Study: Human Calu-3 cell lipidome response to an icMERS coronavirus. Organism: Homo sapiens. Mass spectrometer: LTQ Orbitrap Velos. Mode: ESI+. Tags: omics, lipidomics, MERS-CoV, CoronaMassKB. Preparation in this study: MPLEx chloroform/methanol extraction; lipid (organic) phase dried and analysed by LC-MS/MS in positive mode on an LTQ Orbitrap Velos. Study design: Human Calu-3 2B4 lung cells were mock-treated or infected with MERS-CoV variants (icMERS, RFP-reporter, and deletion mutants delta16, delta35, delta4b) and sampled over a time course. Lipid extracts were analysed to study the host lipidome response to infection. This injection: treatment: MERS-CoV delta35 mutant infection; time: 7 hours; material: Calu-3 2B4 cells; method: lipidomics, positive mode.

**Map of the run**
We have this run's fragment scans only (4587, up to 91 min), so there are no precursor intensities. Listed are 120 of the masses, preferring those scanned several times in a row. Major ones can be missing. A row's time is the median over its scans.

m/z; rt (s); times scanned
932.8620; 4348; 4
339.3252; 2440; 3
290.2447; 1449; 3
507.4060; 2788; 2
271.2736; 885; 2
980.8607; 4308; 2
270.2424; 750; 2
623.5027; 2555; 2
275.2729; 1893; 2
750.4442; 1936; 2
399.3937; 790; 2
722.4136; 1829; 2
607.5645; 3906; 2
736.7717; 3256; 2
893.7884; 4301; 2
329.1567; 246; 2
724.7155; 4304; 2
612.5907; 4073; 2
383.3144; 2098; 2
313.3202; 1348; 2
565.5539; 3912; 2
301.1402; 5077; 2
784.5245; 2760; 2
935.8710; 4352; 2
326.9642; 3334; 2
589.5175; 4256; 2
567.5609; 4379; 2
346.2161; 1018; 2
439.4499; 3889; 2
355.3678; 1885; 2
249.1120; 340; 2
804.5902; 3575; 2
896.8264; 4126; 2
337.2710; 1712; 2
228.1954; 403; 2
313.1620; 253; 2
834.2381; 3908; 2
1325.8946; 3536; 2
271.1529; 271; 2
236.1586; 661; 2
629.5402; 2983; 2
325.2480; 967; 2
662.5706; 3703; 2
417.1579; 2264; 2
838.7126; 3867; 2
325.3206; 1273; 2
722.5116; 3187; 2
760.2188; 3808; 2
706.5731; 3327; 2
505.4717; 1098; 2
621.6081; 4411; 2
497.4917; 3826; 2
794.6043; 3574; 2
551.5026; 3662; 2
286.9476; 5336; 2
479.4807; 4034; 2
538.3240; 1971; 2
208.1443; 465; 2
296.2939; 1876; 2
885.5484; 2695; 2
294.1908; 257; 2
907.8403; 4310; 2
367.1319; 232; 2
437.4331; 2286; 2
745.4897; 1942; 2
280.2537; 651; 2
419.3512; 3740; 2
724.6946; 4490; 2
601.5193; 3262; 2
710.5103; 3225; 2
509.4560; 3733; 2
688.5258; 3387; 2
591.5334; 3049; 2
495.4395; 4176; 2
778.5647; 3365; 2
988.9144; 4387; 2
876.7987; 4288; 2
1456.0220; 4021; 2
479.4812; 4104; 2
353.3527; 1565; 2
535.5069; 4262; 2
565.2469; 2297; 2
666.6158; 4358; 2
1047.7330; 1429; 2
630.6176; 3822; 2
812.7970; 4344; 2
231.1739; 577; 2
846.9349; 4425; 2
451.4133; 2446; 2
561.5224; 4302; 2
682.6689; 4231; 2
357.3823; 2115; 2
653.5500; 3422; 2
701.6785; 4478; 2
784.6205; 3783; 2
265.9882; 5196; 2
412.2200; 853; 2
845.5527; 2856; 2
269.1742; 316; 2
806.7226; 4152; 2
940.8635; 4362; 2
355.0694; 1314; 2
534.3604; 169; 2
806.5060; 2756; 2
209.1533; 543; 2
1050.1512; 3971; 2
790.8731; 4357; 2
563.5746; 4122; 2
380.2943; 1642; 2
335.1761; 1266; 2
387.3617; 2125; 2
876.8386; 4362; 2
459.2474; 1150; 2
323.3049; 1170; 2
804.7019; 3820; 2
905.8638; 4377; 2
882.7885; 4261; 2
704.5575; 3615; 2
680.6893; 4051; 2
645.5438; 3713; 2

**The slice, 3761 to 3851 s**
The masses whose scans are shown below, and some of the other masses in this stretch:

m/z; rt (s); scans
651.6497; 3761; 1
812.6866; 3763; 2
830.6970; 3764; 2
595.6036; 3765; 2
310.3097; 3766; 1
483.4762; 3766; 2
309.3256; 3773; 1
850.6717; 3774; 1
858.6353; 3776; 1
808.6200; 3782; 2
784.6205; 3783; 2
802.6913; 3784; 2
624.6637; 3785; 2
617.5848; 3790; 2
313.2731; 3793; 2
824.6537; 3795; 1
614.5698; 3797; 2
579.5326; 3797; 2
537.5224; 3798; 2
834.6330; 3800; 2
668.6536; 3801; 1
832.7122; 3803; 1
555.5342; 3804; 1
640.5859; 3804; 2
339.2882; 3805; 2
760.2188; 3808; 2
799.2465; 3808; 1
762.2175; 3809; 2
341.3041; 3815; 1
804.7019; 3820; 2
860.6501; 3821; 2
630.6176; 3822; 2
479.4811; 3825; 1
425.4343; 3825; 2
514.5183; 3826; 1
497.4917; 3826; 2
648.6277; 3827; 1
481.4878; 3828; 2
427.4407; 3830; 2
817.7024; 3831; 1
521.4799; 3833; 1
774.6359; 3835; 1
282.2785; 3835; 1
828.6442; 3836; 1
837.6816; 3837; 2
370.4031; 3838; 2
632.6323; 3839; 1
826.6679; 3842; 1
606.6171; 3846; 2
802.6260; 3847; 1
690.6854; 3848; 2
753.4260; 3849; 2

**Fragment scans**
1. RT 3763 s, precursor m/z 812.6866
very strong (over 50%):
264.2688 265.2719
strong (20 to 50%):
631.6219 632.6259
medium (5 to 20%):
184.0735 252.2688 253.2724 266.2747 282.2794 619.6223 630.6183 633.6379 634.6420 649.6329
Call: Best ion formula, uncertain: C48H95NO6P+. Another ion of the same compound would help confirm this.

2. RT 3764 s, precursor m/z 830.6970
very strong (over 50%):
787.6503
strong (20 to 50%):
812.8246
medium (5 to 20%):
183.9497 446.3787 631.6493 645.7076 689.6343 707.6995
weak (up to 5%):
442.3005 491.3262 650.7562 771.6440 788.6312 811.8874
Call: Best ion formula, uncertain: C48H97NO7P+. This scan alone may not settle the call.

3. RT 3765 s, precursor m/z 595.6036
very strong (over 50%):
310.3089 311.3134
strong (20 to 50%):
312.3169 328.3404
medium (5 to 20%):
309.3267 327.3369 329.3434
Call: Best ion formula, uncertain: C38H77N2O2+. What was isolated is the M+2 isotope of that ion.

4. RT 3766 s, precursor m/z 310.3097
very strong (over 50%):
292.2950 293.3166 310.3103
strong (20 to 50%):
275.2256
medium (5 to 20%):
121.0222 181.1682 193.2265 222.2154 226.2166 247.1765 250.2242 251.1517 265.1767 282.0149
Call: Best ion formula, uncertain: C20H40NO+.

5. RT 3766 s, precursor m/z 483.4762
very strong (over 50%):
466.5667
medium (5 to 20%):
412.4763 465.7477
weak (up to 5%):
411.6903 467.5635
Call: Best ion formula, uncertain: C31H63O3+. This scan alone may not settle the call. Some main peaks are unassigned, so the spectrum may be mixed.

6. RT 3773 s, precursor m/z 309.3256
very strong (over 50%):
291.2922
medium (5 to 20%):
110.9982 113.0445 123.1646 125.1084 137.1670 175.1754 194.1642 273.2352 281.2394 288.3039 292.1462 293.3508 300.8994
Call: Best ion formula, uncertain: C20H41N2+. Some main peaks are unassigned, so the spectrum may be mixed.

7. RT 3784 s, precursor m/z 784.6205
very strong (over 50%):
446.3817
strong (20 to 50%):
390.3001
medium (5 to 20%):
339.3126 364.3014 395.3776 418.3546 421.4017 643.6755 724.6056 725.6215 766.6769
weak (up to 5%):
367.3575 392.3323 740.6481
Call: Best ion formula, uncertain: C45H87NO7P+. This scan alone may not settle the call.

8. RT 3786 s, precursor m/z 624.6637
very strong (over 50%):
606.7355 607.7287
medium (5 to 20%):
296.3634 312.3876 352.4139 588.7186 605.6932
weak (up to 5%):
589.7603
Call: Best ion formula, uncertain: C41H86NO2+. This scan alone may not settle the call.

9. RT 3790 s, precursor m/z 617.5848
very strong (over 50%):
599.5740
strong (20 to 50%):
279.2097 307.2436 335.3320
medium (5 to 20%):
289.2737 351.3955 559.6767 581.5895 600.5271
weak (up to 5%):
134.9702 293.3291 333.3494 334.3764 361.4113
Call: Best ion formula, uncertain: C41H77O3+.

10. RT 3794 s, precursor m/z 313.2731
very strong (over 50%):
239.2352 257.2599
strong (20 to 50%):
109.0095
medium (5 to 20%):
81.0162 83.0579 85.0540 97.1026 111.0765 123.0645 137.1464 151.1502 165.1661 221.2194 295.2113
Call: Composition C19H37O3+; not identified further. This scan alone may not settle the call. Some main peaks are unassigned, so the spectrum may be mixed.

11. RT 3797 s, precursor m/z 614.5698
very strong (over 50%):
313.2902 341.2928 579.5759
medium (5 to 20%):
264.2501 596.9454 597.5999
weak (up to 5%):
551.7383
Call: Composition C37H76NO5+; not identified further.

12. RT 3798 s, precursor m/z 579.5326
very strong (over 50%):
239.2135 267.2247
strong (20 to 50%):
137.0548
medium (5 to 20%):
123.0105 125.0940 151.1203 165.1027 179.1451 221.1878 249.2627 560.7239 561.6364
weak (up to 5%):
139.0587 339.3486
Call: Composition C37H71O4+; not identified further. This scan alone may not settle the call. Some main peaks are unassigned, so the spectrum may be mixed.

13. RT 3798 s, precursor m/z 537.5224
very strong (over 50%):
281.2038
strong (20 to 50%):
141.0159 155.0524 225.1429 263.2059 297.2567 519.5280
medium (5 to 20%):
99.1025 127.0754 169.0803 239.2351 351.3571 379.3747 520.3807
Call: By mass alone: 127.0754 C7H11O2+.

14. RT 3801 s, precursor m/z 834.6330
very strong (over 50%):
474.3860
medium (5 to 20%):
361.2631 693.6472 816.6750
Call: Composition C49H89NO7P+; not identified further. Estimated probability 0.91. Likely class: Glycerophospholipids. This scan alone may not settle the call.

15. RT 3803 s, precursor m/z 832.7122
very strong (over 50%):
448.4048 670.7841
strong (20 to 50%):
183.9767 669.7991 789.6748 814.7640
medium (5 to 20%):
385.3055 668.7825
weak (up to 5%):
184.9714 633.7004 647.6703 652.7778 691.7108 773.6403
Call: Best ion formula, uncertain: C48H96NO9+. What was isolated is the M+2 isotope of that ion.

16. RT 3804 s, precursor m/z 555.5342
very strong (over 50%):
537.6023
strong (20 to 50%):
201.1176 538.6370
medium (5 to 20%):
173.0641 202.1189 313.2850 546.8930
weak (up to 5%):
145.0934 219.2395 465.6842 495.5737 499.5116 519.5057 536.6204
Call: Best ion formula, uncertain: C35H71O4+. This scan alone may not settle the call. Some main peaks are unassigned, so the spectrum may be mixed.

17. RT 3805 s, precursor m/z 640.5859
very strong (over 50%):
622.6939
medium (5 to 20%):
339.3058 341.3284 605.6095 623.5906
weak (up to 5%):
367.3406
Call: Best ion formula, uncertain: C39H78NO5+. This scan alone may not settle the call. Some main peaks are unassigned, so the spectrum may be mixed.

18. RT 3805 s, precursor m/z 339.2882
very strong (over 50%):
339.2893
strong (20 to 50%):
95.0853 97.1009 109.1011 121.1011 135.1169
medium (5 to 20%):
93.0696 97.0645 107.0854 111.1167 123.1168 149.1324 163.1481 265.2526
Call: Composition C21H39O3+; not identified further. Estimated probability 1.00.
Peak assignments: 339.2893 C21H39O3+ (precursor) | 265.2526 C18H33O+ (C3H6O2 lost) | 163.1481 C12H19+ | 149.1324 C11H17+ | 135.1169 C10H15+ | 123.1168 C9H15+ | 121.1011 C9H13+ | 111.1167 C8H15+ | 109.1011 C8H13+ | 107.0854 C8H11+ | 97.1009 C7H13+ | 97.0645 C6H9O+ | 95.0853 C7H11+ | 93.0696 C7H9+

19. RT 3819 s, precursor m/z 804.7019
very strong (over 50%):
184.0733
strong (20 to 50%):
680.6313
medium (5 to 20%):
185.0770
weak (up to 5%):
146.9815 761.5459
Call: Tentatively the lipid SM 41:0;O2 (C46H95N2O6P, [M+H]+). What was isolated is the M+1 isotope of that ion. Estimated probability 0.51.

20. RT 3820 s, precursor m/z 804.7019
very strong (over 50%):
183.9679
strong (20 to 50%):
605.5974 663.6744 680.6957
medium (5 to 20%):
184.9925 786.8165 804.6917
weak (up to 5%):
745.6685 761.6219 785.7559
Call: Best ion formula, uncertain: C46H96N2O6P+. What was isolated is the M+1 isotope of that ion.

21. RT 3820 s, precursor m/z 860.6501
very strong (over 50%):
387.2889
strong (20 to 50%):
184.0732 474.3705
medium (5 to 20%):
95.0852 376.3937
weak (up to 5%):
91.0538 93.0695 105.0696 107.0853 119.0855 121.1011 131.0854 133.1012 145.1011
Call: Composition C51H91NO7P+; not identified further. Estimated probability 0.93. Likely class: Glycerophospholipids.
Peak assignments: 474.3705 C26H53NO4P+ | 387.2889 C25H39O3+ | 376.3937 C26H50N+ | 184.0732 C5H15NO4P+ | 119.0855 C9H11+ | 107.0853 C8H11+ | 95.0852 C7H11+ | 93.0695 C7H9+

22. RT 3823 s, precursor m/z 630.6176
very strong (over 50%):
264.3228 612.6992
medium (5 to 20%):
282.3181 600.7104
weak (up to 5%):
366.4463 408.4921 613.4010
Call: Composition C42H80NO2+; not identified further. This scan alone may not settle the call. Some main peaks are unassigned, so the spectrum may be mixed.

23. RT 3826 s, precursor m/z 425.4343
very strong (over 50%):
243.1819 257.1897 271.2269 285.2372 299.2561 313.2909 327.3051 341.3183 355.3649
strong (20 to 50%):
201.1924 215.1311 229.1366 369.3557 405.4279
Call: Best ion formula, uncertain: C28H57O2+. Some main peaks are unassigned, so the spectrum may be mixed.

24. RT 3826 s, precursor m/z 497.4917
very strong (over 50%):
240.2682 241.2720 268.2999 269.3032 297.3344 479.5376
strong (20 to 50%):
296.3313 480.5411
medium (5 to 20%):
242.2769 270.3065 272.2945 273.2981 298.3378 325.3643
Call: Best ion formula, uncertain: C32H65O3+. This scan alone may not settle the call.

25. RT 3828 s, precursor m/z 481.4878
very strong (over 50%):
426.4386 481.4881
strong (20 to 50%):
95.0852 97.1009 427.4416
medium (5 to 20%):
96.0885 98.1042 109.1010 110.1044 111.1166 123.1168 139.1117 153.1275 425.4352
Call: By mass alone: 153.1275 C10H17O+, 139.1117 C9H15O+, 123.1168 C9H15+, 111.1166 C8H15+, 109.1010 C8H13+, 97.1009 C7H13+, 95.0852 C7H11+.

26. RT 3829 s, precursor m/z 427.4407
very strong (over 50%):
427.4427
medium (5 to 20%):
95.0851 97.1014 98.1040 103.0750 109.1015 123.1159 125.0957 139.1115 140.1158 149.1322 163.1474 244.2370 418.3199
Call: By mass alone: 163.1474 C12H19+, 149.1322 C11H17+, 139.1115 C9H15O+, 125.0957 C8H13O+, 109.1015 C8H13+, 103.0750 C5H11O2+, 97.1014 C7H13+, 95.0851 C7H11+.

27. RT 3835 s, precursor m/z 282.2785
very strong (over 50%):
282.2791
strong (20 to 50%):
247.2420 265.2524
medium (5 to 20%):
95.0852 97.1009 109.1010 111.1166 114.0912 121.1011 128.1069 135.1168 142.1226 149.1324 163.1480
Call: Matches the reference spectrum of FA 18:1 amide: C18H35NO, ion [M+H]+.
Peak assignments: 282.2791 C18H36NO+ (precursor) | 265.2524 C18H33O+ (NH3 lost) | 247.2420 C18H31+ (H2O + NH3 lost) | 149.1324 C11H17+ | 142.1226 C8H16NO+ | 135.1168 C10H15+ | 128.1069 C7H14NO+ | 121.1011 C9H13+ | 114.0912 C6H12NO+ | 111.1166 C8H15+ | 109.1010 C8H13+ | 97.1009 C7H13+ | 95.0852 C7H11+

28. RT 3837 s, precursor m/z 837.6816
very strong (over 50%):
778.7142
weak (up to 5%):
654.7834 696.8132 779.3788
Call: Best ion formula, uncertain: C47H95N2NaO6P+. This scan alone may not settle the call.

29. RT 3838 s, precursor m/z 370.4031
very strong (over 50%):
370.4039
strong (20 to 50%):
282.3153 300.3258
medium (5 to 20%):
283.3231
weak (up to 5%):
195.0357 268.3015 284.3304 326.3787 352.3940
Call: Composition C24H52NO+; not identified further. Estimated probability 0.99. Likely class: Organonitrogen compounds.
Peak assignments: 370.4039 C24H52NO+ (precursor) | 352.3940 C24H50N+ (H2O lost) | 300.3258 C19H42NO+ (C5H10 lost) | 284.3304 C19H42N+ (C5H10O lost) | 282.3153 C19H40N+ (C5H12O lost)

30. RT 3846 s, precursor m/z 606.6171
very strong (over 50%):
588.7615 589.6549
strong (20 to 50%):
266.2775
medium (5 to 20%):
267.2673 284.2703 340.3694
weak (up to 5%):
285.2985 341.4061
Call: Composition C40H80NO2+; not identified further. This scan alone may not settle the call. Some main peaks are unassigned, so the spectrum may be mixed.

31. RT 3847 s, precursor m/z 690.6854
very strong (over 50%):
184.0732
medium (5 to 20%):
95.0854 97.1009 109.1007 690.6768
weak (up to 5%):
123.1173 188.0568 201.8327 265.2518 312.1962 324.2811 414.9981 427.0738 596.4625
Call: By mass alone: 109.1007 C8H13+, 97.1009 C7H13+, 95.0854 C7H11+.

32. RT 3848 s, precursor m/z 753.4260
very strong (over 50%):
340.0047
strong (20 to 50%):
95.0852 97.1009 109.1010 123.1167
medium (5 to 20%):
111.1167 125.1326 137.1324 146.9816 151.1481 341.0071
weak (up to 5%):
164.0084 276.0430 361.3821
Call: By mass alone: 151.1481 C11H19+, 137.1324 C10H17+, 125.1326 C9H17+, 123.1167 C9H15+, 111.1167 C8H15+, 109.1010 C8H13+, 97.1009 C7H13+, 95.0852 C7H11+.

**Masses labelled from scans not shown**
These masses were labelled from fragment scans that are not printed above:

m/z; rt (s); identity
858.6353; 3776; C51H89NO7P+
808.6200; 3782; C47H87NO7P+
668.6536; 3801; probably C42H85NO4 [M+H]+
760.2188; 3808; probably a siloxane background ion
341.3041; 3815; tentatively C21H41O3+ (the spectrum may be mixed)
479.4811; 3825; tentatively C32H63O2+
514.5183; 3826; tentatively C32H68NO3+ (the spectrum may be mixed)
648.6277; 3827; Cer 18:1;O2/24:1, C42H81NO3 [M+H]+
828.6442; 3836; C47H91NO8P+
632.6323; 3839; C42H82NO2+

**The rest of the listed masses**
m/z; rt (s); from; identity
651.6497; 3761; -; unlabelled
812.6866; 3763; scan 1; tentatively C48H95NO6P+
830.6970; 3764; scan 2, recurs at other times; tentatively C48H97NO7P+ (perhaps background, or a peak's tail)
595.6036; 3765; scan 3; perhaps an isotope peak of C38H77N2O2+
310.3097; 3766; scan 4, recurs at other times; tentatively C20H40NO+ (perhaps background, or a peak's tail)
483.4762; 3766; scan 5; tentatively C31H63O3+ (the spectrum may be mixed)
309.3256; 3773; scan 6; tentatively C20H41N2+ (the spectrum may be mixed)
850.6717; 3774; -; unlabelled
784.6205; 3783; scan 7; tentatively C45H87NO7P+
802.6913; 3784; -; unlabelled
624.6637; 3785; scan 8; tentatively C41H86NO2+
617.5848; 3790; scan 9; tentatively C41H77O3+
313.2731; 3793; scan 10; probably C19H37O3+ (the spectrum may be mixed)
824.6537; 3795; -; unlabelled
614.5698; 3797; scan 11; probably C37H76NO5+
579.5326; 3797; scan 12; probably C37H71O4+ (the spectrum may be mixed)
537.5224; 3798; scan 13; unlabelled
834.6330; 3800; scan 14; probably C49H89NO7P+
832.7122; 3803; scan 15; perhaps an isotope peak of C48H96NO9+
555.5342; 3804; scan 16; tentatively C35H71O4+ (the spectrum may be mixed)
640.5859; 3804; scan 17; tentatively C39H78NO5+ (the spectrum may be mixed)
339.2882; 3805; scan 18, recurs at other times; C21H39O3+ (perhaps background, or a peak's tail)
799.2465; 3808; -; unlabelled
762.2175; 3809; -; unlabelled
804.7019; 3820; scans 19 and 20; perhaps an isotope peak of C46H96N2O6P+
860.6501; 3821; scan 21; C51H91NO7P+
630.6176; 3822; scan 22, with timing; probably [M+H-H2O]+ of the molecule that gives 648.6277 (Cer 18:1;O2/24:1)
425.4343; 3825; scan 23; tentatively C28H57O2+ (the spectrum may be mixed)
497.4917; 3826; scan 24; tentatively C32H65O3+
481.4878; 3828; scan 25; unlabelled
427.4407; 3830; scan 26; unlabelled
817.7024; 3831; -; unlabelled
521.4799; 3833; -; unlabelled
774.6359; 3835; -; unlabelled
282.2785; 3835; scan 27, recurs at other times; putatively FA 18:1 amide, C18H35NO [M+H]+, usually a lab contaminant (perhaps background, or a peak's tail)
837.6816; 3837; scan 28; tentatively C47H95N2NaO6P+
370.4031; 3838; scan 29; C24H52NO+
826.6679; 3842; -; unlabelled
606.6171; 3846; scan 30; probably C40H80NO2+ (the spectrum may be mixed)
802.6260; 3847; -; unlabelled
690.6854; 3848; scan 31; unlabelled
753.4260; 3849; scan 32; unlabelled

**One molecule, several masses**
- At 3827 s, 2 masses probably come from one molecule, Cer 18:1;O2/24:1 (C42H81NO3): 648.6277 [M+H]+ and 630.6176 [M+H-H2O]+.